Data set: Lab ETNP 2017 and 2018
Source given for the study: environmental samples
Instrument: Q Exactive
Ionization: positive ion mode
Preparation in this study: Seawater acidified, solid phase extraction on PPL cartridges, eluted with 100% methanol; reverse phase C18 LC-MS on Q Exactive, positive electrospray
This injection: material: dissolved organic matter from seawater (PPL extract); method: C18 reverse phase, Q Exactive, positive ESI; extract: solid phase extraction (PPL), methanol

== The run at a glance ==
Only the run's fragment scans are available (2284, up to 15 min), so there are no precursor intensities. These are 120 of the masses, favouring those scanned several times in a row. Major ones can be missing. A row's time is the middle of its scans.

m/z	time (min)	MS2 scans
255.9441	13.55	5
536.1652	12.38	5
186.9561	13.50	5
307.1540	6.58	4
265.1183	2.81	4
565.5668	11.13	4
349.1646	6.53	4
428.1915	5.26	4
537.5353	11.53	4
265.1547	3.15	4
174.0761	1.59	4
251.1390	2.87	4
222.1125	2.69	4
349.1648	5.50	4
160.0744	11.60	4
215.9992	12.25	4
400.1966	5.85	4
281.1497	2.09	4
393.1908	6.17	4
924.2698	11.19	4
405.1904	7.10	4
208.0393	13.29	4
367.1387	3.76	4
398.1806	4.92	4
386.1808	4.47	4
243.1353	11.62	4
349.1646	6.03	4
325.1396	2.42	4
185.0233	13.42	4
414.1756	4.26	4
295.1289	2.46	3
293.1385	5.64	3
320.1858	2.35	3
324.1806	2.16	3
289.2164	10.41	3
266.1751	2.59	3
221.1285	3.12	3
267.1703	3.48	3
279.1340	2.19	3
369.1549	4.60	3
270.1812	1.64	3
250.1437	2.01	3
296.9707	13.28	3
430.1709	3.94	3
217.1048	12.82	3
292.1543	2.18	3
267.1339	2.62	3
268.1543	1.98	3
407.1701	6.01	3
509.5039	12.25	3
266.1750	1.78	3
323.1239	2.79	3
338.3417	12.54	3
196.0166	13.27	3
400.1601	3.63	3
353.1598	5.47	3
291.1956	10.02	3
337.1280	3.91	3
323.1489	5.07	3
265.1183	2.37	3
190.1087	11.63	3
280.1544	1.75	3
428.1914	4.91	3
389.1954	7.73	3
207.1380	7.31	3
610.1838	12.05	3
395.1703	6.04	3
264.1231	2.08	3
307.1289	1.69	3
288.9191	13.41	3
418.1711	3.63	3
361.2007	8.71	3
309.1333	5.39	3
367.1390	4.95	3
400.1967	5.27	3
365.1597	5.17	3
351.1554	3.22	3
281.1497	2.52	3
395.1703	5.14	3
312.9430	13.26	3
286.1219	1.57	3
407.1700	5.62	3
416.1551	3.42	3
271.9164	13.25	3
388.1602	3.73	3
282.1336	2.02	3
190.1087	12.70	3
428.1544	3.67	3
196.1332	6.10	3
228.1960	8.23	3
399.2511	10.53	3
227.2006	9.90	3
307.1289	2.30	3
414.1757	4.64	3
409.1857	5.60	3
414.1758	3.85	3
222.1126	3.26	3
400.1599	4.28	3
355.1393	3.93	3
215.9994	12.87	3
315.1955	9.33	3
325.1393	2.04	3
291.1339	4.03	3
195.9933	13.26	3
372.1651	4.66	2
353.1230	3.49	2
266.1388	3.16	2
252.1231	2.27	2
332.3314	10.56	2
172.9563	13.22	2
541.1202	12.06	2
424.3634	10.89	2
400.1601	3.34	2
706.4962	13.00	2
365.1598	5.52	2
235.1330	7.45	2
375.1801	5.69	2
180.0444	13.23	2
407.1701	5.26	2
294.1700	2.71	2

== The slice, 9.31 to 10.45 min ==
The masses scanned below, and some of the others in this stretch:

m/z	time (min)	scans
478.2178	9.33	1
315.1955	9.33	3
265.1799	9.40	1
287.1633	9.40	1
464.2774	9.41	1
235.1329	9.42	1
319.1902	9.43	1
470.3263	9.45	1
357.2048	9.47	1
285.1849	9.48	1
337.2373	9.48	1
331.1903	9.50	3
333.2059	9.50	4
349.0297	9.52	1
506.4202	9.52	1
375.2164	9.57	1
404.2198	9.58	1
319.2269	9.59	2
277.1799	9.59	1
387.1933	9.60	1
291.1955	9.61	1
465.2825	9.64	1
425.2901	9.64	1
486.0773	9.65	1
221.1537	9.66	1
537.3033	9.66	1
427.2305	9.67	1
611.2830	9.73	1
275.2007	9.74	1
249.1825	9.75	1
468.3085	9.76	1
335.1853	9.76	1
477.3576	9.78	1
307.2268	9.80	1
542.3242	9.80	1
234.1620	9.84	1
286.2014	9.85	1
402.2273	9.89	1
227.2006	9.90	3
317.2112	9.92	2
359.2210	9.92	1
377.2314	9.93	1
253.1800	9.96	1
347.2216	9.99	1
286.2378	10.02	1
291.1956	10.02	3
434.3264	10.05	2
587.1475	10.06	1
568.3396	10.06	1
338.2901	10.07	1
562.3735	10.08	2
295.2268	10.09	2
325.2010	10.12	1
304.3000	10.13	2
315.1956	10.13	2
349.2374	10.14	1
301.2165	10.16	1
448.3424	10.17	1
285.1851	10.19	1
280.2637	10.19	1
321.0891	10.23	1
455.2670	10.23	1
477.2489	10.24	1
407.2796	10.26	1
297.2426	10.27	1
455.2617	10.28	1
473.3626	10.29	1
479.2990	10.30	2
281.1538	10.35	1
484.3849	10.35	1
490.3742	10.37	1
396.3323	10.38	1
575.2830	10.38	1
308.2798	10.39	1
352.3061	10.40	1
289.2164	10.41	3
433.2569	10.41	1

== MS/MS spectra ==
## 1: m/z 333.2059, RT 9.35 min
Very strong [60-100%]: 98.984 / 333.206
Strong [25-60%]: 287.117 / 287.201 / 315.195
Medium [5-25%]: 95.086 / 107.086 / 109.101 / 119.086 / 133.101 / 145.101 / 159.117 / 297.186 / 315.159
Ion formula C20H29O4+; adduct and structure open.
Peaks: 95.086: C7H11+; 107.086: C8H11+; 109.101: C8H13+; 119.086: C9H11+; 159.117: C12H15+; 287.201: C19H27O2+ (CH2O2 lost); 297.186: C20H25O2+ (2 H2O lost); 315.195: C20H27O3+ (H2O lost); 333.206: C20H29O4+ precursor

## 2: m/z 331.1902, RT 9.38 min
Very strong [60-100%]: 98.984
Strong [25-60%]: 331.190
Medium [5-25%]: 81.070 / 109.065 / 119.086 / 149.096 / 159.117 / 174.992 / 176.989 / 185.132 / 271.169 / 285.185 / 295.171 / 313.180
Ion formula C20H27O4+; adduct and structure open. Some main peaks are unassigned, so the spectrum may be mixed.

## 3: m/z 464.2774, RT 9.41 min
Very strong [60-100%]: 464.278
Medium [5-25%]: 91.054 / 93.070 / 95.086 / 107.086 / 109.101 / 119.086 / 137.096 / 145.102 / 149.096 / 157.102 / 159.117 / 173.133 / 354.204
Ion formula probably C27H39NNaO4+. Another ion of the same compound would help confirm this.
Peaks: 91.054: C7H7+; 93.070: C7H9+; 95.086: C7H11+; 107.086: C8H11+; 109.101: C8H13+; 119.086: C9H11+; 137.096: C9H13O+; 149.096: C10H13O+; 157.102: C12H13+; 159.117: C12H15+; 173.133: C13H17+; 354.204: C20H29NNaO3+; 464.278: C27H39NNaO4+ precursor

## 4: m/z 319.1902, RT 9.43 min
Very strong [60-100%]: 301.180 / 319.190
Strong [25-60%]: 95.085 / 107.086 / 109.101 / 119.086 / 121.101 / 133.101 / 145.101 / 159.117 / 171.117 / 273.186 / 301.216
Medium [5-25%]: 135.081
Level 3: related to the [M+H]+ ion of 3,8,12,16-tetramethyl-7,18-dioxatricyclo[13.3.0.06,8]octadeca-2,11,15-trien-17-one, CC1=CCCC2(C)OC2CCC(C)=CC2OC(=O)C(C)=C2CC1, with +O -CH2 (+1.9793 Da). Likely C19H26O4, observed as [M+H]+. The scaffold is a hypothesis.
Peaks: 95.085: C7H11+; 107.086: C8H11+; 109.101: C8H13+; 119.086: C9H11+; 135.081: C9H11O+; 159.117: C12H15+; 171.117: C13H15+; 273.186: C18H25O2+ (CH2O2 lost); 301.180: C19H25O3+ (H2O lost); 319.190: C19H27O4+ precursor

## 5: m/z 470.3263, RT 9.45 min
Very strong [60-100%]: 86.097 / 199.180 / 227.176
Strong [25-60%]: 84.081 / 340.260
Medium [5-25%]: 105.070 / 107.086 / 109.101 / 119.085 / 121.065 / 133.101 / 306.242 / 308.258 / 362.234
Ion formula probably C29H44NO4+.
Peaks: 84.081: C5H10N+; 86.097: C5H12N+; 105.070: C8H9+; 107.086: C8H11+; 109.101: C8H13+; 119.085: C9H11+; 121.065: C8H9O+; 308.258: C19H34NO2+; 362.234: C21H32NO4+

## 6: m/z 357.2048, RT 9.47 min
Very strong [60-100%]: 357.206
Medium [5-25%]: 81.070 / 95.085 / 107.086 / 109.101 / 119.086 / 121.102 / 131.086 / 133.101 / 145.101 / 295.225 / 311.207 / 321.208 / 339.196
Ion C20H30NaO4+, likely [M+Na]+ of C20H30O4; structure open.
Peaks: 81.070: C6H9+; 95.085: C7H11+; 107.086: C8H11+; 109.101: C8H13+; 119.086: C9H11+; 131.086: C10H11+; 357.206: C20H30NaO4+ precursor

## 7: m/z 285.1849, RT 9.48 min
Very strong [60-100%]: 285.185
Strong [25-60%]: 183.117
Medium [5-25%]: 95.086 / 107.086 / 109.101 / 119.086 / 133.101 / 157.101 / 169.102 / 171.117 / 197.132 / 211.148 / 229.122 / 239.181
Ion formula C19H25O2+; adduct and structure open.
Peaks: 95.086: C7H11+; 107.086: C8H11+; 109.101: C8H13+; 119.086: C9H11+; 157.101: C12H13+; 169.102: C13H13+; 171.117: C13H15+; 183.117: C14H15+; 197.132: C15H17+ (C4H8O2 lost); 211.148: C16H19+ (C3H6O2 lost); 229.122: C15H17O2+ (C4H8 lost); 285.185: C19H25O2+ precursor

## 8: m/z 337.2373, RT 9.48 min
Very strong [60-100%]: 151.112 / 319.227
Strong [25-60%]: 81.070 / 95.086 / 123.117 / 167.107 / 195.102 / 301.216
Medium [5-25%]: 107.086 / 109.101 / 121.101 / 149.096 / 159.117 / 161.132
Ion formula C20H33O4+; adduct and structure open.
Peaks: 81.070: C6H9+; 95.086: C7H11+; 107.086: C8H11+; 109.101: C8H13+; 123.117: C9H15+; 149.096: C10H13O+; 151.112: C10H15O+; 159.117: C12H15+; 161.132: C12H17+; 167.107: C10H15O2+; 195.102: C11H15O3+; 301.216: C20H29O2+ (2 H2O lost); 319.227: C20H31O3+ (H2O lost)

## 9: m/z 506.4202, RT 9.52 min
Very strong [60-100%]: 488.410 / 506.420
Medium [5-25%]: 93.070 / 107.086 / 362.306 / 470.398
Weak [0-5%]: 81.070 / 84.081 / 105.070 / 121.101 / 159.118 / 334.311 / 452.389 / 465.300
Ion formula C31H56NO4+; adduct and structure open.
Peaks: 81.070: C6H9+; 84.081: C5H10N+; 93.070: C7H9+; 107.086: C8H11+; 159.118: C12H15+; 334.311: C22H40NO+; 362.306: C23H40NO2+; 452.389: C31H50NO+ (3 H2O lost); 470.398: C31H52NO2+ (2 H2O lost); 488.410: C31H54NO3+ (H2O lost); 506.420: C31H56NO4+ precursor

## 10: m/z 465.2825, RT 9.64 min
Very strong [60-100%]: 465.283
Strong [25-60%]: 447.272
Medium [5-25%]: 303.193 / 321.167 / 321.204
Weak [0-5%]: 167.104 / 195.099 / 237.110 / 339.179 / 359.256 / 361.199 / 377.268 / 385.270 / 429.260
Ion C24H42NaO7+, likely [M+Na]+ of C24H42O7; structure open.
Peaks: 167.104: C8H16NaO2+; 195.099: C9H16NaO3+; 237.110: C11H18NaO4+; 303.193: C17H28NaO3+; 321.167: C16H26NaO5+; 321.204: C17H30NaO4+; 339.179: C16H28NaO6+; 359.256: C21H36NaO3+; 361.199: C19H30NaO5+; 385.270: C23H38NaO3+ (CH4O4 lost); 447.272: C24H40NaO6+ (H2O lost); 465.283: C24H42NaO7+ precursor

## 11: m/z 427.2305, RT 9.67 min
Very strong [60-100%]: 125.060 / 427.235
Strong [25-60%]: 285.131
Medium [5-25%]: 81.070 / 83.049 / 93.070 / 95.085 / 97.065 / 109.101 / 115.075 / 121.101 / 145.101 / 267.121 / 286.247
Low-mass fragments fit 125.060 C7H9O2+, 115.075 C6H11O2+, 109.101 C8H13+, 97.065 C6H9O+, 95.085 C7H11+, 93.070 C7H9+, 83.049 C5H7O+, 81.070 C6H9+. Ranked ion formulas (unconfirmed): C26H35O3S+ 0.37; C20H36NaO8+ 0.28. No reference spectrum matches.

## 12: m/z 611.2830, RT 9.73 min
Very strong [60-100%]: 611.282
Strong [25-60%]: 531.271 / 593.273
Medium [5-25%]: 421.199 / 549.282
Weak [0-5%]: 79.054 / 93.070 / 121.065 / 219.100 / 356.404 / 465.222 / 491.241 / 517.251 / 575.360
Ion C32H44NaO10+, likely [M+Na]+ of C32H44O10; structure open. Class: Macrolides and analogues.
Peaks: 79.054: C6H7+; 93.070: C7H9+; 121.065: C8H9O+; 219.100: C11H16NaO3+; 421.199: C24H30NaO5+; 531.271: C31H40NaO6+ (CH4O4 lost); 549.282: C31H42NaO7+ (CH2O3 lost); 593.273: C32H42NaO9+ (H2O lost); 611.282: C32H44NaO10+ precursor

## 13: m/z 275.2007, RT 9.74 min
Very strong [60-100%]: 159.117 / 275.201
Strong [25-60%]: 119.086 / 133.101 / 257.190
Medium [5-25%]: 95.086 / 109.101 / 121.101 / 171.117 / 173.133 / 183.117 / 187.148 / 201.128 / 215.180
Ion formula C18H27O2+; adduct and structure open.
Peaks: 95.086: C7H11+; 109.101: C8H13+; 119.086: C9H11+; 159.117: C12H15+; 171.117: C13H15+; 173.133: C13H17+; 187.148: C14H19+ (C4H8O2 lost); 201.128: C14H17O+ (C4H10O lost); 215.180: C16H23+ (C2H4O2 lost); 257.190: C18H25O+ (H2O lost); 275.201: C18H27O2+ precursor

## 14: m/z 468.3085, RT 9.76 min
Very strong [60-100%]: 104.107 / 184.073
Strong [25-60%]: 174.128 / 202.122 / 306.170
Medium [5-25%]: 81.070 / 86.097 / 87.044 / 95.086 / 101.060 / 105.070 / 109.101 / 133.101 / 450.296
Fragments are those of a lysophosphatidylcholine. Mass fits LPC 14:0, C22H46NO7P, as [M+H]+.
Peaks: 81.070: C6H9+; 86.097: C5H12N+; 87.044: C4H7O2+; 95.086: C7H11+; 101.060: C5H9O2+; 104.107: C5H14NO+; 105.070: C8H9+; 109.101: C8H13+; 174.128: C12H16N+; 184.073: C5H15NO4P+; 202.122: C13H16NO+

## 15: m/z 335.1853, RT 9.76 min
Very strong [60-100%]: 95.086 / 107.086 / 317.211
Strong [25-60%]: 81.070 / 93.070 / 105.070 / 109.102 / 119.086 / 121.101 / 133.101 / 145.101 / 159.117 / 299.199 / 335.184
Ion formula C19H27O5+; adduct and structure open. A better scan would help confirm this.
Peaks: 81.070: C6H9+; 93.070: C7H9+; 95.086: C7H11+; 105.070: C8H9+; 107.086: C8H11+; 109.102: C8H13+; 119.086: C9H11+; 159.117: C12H15+; 335.184: C19H27O5+ precursor

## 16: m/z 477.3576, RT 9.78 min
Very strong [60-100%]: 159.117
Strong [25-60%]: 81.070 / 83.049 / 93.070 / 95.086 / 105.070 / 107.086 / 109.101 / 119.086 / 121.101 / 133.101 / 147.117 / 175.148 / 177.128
Ion formula C29H49O5+; adduct and structure open.
Peaks: 81.070: C6H9+; 83.049: C5H7O+; 93.070: C7H9+; 95.086: C7H11+; 105.070: C8H9+; 107.086: C8H11+; 109.101: C8H13+; 119.086: C9H11+; 147.117: C11H15+; 159.117: C12H15+; 175.148: C13H19+; 177.128: C12H17O+

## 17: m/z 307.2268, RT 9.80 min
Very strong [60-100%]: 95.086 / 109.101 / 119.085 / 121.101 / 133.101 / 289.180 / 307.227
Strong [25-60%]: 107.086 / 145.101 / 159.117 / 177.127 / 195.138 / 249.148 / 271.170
Ion formula C19H31O3+; adduct and structure open.
Peaks: 95.086: C7H11+; 107.086: C8H11+; 109.101: C8H13+; 119.085: C9H11+; 159.117: C12H15+; 177.127: C12H17O+; 195.138: C12H19O2+; 249.148: C15H21O3+ (C4H10 lost); 307.227: C19H31O3+ precursor

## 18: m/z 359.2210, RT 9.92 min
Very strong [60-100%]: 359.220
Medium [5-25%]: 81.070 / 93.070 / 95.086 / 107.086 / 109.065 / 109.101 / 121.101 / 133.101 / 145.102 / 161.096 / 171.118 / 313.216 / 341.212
Ion formula C22H31O4+; adduct and structure open.
Peaks: 81.070: C6H9+; 93.070: C7H9+; 95.086: C7H11+; 107.086: C8H11+; 109.065: C7H9O+; 109.101: C8H13+; 161.096: C11H13O+; 171.118: C13H15+; 313.216: C21H29O2+ (CH2O2 lost); 341.212: C22H29O3+ (H2O lost); 359.220: C22H31O4+ precursor

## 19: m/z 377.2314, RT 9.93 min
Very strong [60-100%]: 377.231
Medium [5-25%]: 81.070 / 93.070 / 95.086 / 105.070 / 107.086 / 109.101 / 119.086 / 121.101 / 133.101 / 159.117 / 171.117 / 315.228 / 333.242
Ion formula probably C22H33O5+. A better scan would help confirm this.
Peaks: 81.070: C6H9+; 93.070: C7H9+; 95.086: C7H11+; 105.070: C8H9+; 107.086: C8H11+; 109.101: C8H13+; 119.086: C9H11+; 159.117: C12H15+; 171.117: C13H15+; 333.242: C21H33O3+ (CO2 lost); 377.231: C22H33O5+ precursor

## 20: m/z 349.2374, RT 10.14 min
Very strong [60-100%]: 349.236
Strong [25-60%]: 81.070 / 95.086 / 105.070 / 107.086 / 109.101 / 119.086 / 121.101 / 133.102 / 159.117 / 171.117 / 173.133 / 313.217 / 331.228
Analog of 7-hydroxy-1,4a-dimethyl-9-oxo-7-propan-2-yl-2,3,4,4b,5,6,10,10a-octahydrophenanthrene-1-carboxylic acid (CC(C)C1(O)C=C2C(=O)CC3C(C)(C(=O)O)CCCC3(C)C2CC1); mass difference +14.0157, +CH2. Formula C21H32O4, [M+H]+. The scaffold is a hypothesis.
Peaks: 81.070: C6H9+; 95.086: C7H11+; 105.070: C8H9+; 107.086: C8H11+; 109.101: C8H13+; 119.086: C9H11+; 159.117: C12H15+; 171.117: C13H15+; 173.133: C13H17+; 349.236: C21H33O4+ precursor

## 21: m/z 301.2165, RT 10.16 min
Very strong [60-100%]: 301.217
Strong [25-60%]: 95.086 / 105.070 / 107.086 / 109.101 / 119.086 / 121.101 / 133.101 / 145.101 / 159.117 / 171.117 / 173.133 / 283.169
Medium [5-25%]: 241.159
Ion formula C20H29O2+; adduct and structure open.
Peaks: 95.086: C7H11+; 105.070: C8H9+; 107.086: C8H11+; 109.101: C8H13+; 119.086: C9H11+; 159.117: C12H15+; 171.117: C13H15+; 173.133: C13H17+; 241.159: C17H21O+ (C3H8O lost); 301.217: C20H29O2+ precursor

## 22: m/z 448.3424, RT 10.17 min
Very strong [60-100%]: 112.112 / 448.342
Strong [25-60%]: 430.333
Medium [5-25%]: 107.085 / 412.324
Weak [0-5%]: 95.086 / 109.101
Ion formula C27H46NO4+; adduct and structure open. Class: Steroids and steroid derivatives.
Peaks: 95.086: C7H11+; 107.085: C8H11+; 112.112: C7H14N+; 430.333: C27H44NO3+ (H2O lost); 448.342: C27H46NO4+ precursor

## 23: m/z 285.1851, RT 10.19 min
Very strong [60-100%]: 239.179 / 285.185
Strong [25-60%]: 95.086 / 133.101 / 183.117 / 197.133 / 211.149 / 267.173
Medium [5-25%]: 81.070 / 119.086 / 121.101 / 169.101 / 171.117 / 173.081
Ion formula C19H25O2+; adduct and structure open.
Peaks: 81.070: C6H9+; 95.086: C7H11+; 119.086: C9H11+; 169.101: C13H13+; 171.117: C13H15+; 183.117: C14H15+; 197.133: C15H17+ (C4H8O2 lost); 211.149: C16H19+ (C3H6O2 lost); 239.179: C18H23+ (CH2O2 lost); 285.185: C19H25O2+ precursor

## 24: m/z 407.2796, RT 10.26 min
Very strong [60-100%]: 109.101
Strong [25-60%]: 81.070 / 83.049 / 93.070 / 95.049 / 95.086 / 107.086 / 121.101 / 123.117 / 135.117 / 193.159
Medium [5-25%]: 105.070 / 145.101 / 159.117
Ion formula C24H39O5+; adduct and structure open.
Peaks: 81.070: C6H9+; 83.049: C5H7O+; 93.070: C7H9+; 95.049: C6H7O+; 95.086: C7H11+; 105.070: C8H9+; 107.086: C8H11+; 109.101: C8H13+; 123.117: C9H15+; 135.117: C10H15+; 159.117: C12H15+; 193.159: C13H21O+

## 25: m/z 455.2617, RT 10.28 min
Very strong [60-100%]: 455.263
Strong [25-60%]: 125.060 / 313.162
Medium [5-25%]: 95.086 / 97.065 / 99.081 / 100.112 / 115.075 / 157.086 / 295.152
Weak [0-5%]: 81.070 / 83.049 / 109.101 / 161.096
Ion C22H40NaO8+, likely [M+Na]+ of C22H40O8; structure open.
Peaks: 81.070: C6H9+; 83.049: C5H7O+; 95.086: C7H11+; 97.065: C6H9O+; 99.081: C6H11O+; 109.101: C8H13+; 115.075: C6H11O2+; 125.060: C7H9O2+; 157.086: C8H13O3+; 161.096: C11H13O+; 295.152: C14H24NaO5+; 313.162: C14H26NaO6+; 455.263: C22H40NaO8+ precursor

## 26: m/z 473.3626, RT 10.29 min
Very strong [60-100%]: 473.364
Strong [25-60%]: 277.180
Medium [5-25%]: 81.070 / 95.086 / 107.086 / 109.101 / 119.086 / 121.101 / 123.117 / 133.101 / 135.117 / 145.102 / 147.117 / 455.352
Ion formula C30H49O4+; adduct and structure open.
Peaks: 81.070: C6H9+; 95.086: C7H11+; 107.086: C8H11+; 109.101: C8H13+; 119.086: C9H11+; 123.117: C9H15+; 135.117: C10H15+; 147.117: C11H15+; 277.180: C17H25O3+; 455.352: C30H47O3+ (H2O lost); 473.364: C30H49O4+ precursor

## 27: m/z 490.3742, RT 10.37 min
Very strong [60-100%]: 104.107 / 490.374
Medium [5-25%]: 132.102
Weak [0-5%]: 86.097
[M+H]+ of C26H51NO7; probably LDGCC 16:0, CCCCCCCCCCCCCCCC(=O)OCC(O)COC(OCC[N+](C)(C)C)C(=O)[O-] or a near isomer.
Peaks: 104.107: C5H14NO+; 132.102: C6H14NO2+; 490.374: C26H52NO7+ precursor

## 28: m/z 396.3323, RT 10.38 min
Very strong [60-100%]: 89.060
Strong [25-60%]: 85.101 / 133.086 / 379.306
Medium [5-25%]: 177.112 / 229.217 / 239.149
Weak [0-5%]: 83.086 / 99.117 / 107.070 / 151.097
Tentatively 2-[2-[2-[2-(2-decoxyethoxy)ethoxy]ethoxy]ethoxy]ethanol, CCCCCCCCCCOCCOCCOCCOCCOCCO or a related isomer (C20H42O6, [M+NH4]+).
Peaks: 85.101: C6H13+; 89.060: C4H9O2+; 177.112: C8H17O4+; 239.149: C10H23O6+; 379.306: C20H43O6+ (NH3 lost)

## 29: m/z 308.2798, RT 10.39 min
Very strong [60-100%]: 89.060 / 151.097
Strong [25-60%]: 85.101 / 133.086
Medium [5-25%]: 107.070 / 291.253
Tentatively 2-[2-(2-decoxyethoxy)ethoxy]ethanol, CCCCCCCCCCOCCOCCOCCO or a related isomer (C16H34O4, [M+NH4]+). Class: Organooxygen compounds.
Peaks: 85.101: C6H13+; 107.070: C4H11O3+; 151.097: C6H15O4+; 291.253: C16H35O4+ (NH3 lost)

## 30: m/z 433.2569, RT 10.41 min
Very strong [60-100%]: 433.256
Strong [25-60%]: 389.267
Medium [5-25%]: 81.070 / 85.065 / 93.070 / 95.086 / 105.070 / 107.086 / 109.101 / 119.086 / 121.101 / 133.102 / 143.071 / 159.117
Ion formula probably C23H38NaO6+. Another ion of the same compound would help confirm this.
Peaks: 81.070: C6H9+; 85.065: C5H9O+; 93.070: C7H9+; 95.086: C7H11+; 105.070: C8H9+; 107.086: C8H11+; 109.101: C8H13+; 119.086: C9H11+; 143.071: C7H11O3+; 159.117: C12H15+; 389.267: C22H38NaO4+ (CO2 lost); 433.256: C23H38NaO6+ precursor

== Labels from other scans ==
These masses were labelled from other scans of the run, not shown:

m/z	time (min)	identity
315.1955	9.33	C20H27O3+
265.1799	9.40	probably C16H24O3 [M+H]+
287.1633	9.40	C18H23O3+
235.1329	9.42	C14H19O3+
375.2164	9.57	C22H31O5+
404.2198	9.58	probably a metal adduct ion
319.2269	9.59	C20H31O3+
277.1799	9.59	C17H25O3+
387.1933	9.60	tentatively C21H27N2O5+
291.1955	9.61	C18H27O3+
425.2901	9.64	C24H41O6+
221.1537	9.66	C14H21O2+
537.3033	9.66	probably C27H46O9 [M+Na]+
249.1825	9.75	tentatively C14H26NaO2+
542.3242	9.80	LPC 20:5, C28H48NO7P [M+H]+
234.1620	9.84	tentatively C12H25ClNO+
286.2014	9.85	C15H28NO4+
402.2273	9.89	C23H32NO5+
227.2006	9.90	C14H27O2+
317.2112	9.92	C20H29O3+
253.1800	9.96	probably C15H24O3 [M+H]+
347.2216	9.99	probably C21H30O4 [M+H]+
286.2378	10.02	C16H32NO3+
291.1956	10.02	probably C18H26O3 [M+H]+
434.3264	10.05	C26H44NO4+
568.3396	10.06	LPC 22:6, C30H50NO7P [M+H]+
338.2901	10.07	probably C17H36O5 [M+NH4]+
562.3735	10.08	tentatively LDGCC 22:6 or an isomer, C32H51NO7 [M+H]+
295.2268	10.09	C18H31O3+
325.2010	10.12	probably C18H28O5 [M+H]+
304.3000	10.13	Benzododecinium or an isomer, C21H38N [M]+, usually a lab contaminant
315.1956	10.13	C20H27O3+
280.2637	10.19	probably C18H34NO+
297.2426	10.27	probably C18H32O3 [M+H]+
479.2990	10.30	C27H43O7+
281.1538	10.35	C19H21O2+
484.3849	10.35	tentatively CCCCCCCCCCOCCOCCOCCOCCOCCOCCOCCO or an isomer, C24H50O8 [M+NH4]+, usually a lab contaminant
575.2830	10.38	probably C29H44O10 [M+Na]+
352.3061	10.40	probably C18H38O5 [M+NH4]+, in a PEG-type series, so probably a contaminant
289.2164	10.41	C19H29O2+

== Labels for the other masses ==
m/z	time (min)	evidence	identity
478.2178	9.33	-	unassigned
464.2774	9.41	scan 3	tentatively C27H39NNaO4+
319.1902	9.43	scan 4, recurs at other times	probably C19H26O4 [M+H]+ (perhaps background, or a peak's tail)
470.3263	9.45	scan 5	tentatively C29H44NO4+
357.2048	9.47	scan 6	probably C20H30O4 [M+Na]+
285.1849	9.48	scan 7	C19H25O2+
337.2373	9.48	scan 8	C20H33O4+
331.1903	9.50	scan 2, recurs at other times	probably C20H27O4+ (the spectrum may be mixed) (perhaps background, or a peak's tail)
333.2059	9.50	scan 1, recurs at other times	C20H29O4+ (perhaps background, or a peak's tail)
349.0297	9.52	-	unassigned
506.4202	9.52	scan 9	C31H56NO4+
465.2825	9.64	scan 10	probably C24H42O7 [M+Na]+
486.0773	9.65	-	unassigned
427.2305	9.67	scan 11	unassigned
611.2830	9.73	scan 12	probably C32H44O10 [M+Na]+
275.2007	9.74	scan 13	C18H27O2+
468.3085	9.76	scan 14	LPC 14:0, C22H46NO7P [M+H]+
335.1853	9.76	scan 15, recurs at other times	probably C19H27O5+ (perhaps background, or a peak's tail)
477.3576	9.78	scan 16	C29H49O5+
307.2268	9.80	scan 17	C19H31O3+
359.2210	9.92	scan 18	C22H31O4+
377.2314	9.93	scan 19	tentatively C22H33O5+
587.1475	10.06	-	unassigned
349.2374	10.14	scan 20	probably C21H32O4 [M+H]+
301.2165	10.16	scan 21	C20H29O2+
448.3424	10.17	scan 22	C27H46NO4+
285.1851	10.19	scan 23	C19H25O2+
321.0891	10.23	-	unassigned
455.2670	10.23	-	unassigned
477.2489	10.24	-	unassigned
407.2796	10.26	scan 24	C24H39O5+
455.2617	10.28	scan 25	probably C22H40O8 [M+Na]+
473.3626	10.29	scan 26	C30H49O4+
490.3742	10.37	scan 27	likely LDGCC 16:0 or an isomer, C26H51NO7 [M+H]+
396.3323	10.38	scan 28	tentatively 2-[2-[2-[2-(2-decoxyethoxy)ethoxy]ethoxy]ethoxy]ethanol or an isomer, C20H42O6 [M+NH4]+, usually a lab contaminant
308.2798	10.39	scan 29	tentatively 2-[2-(2-decoxyethoxy)ethoxy]ethanol or an isomer, C16H34O4 [M+NH4]+, usually a lab contaminant
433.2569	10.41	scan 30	tentatively C23H38NaO6+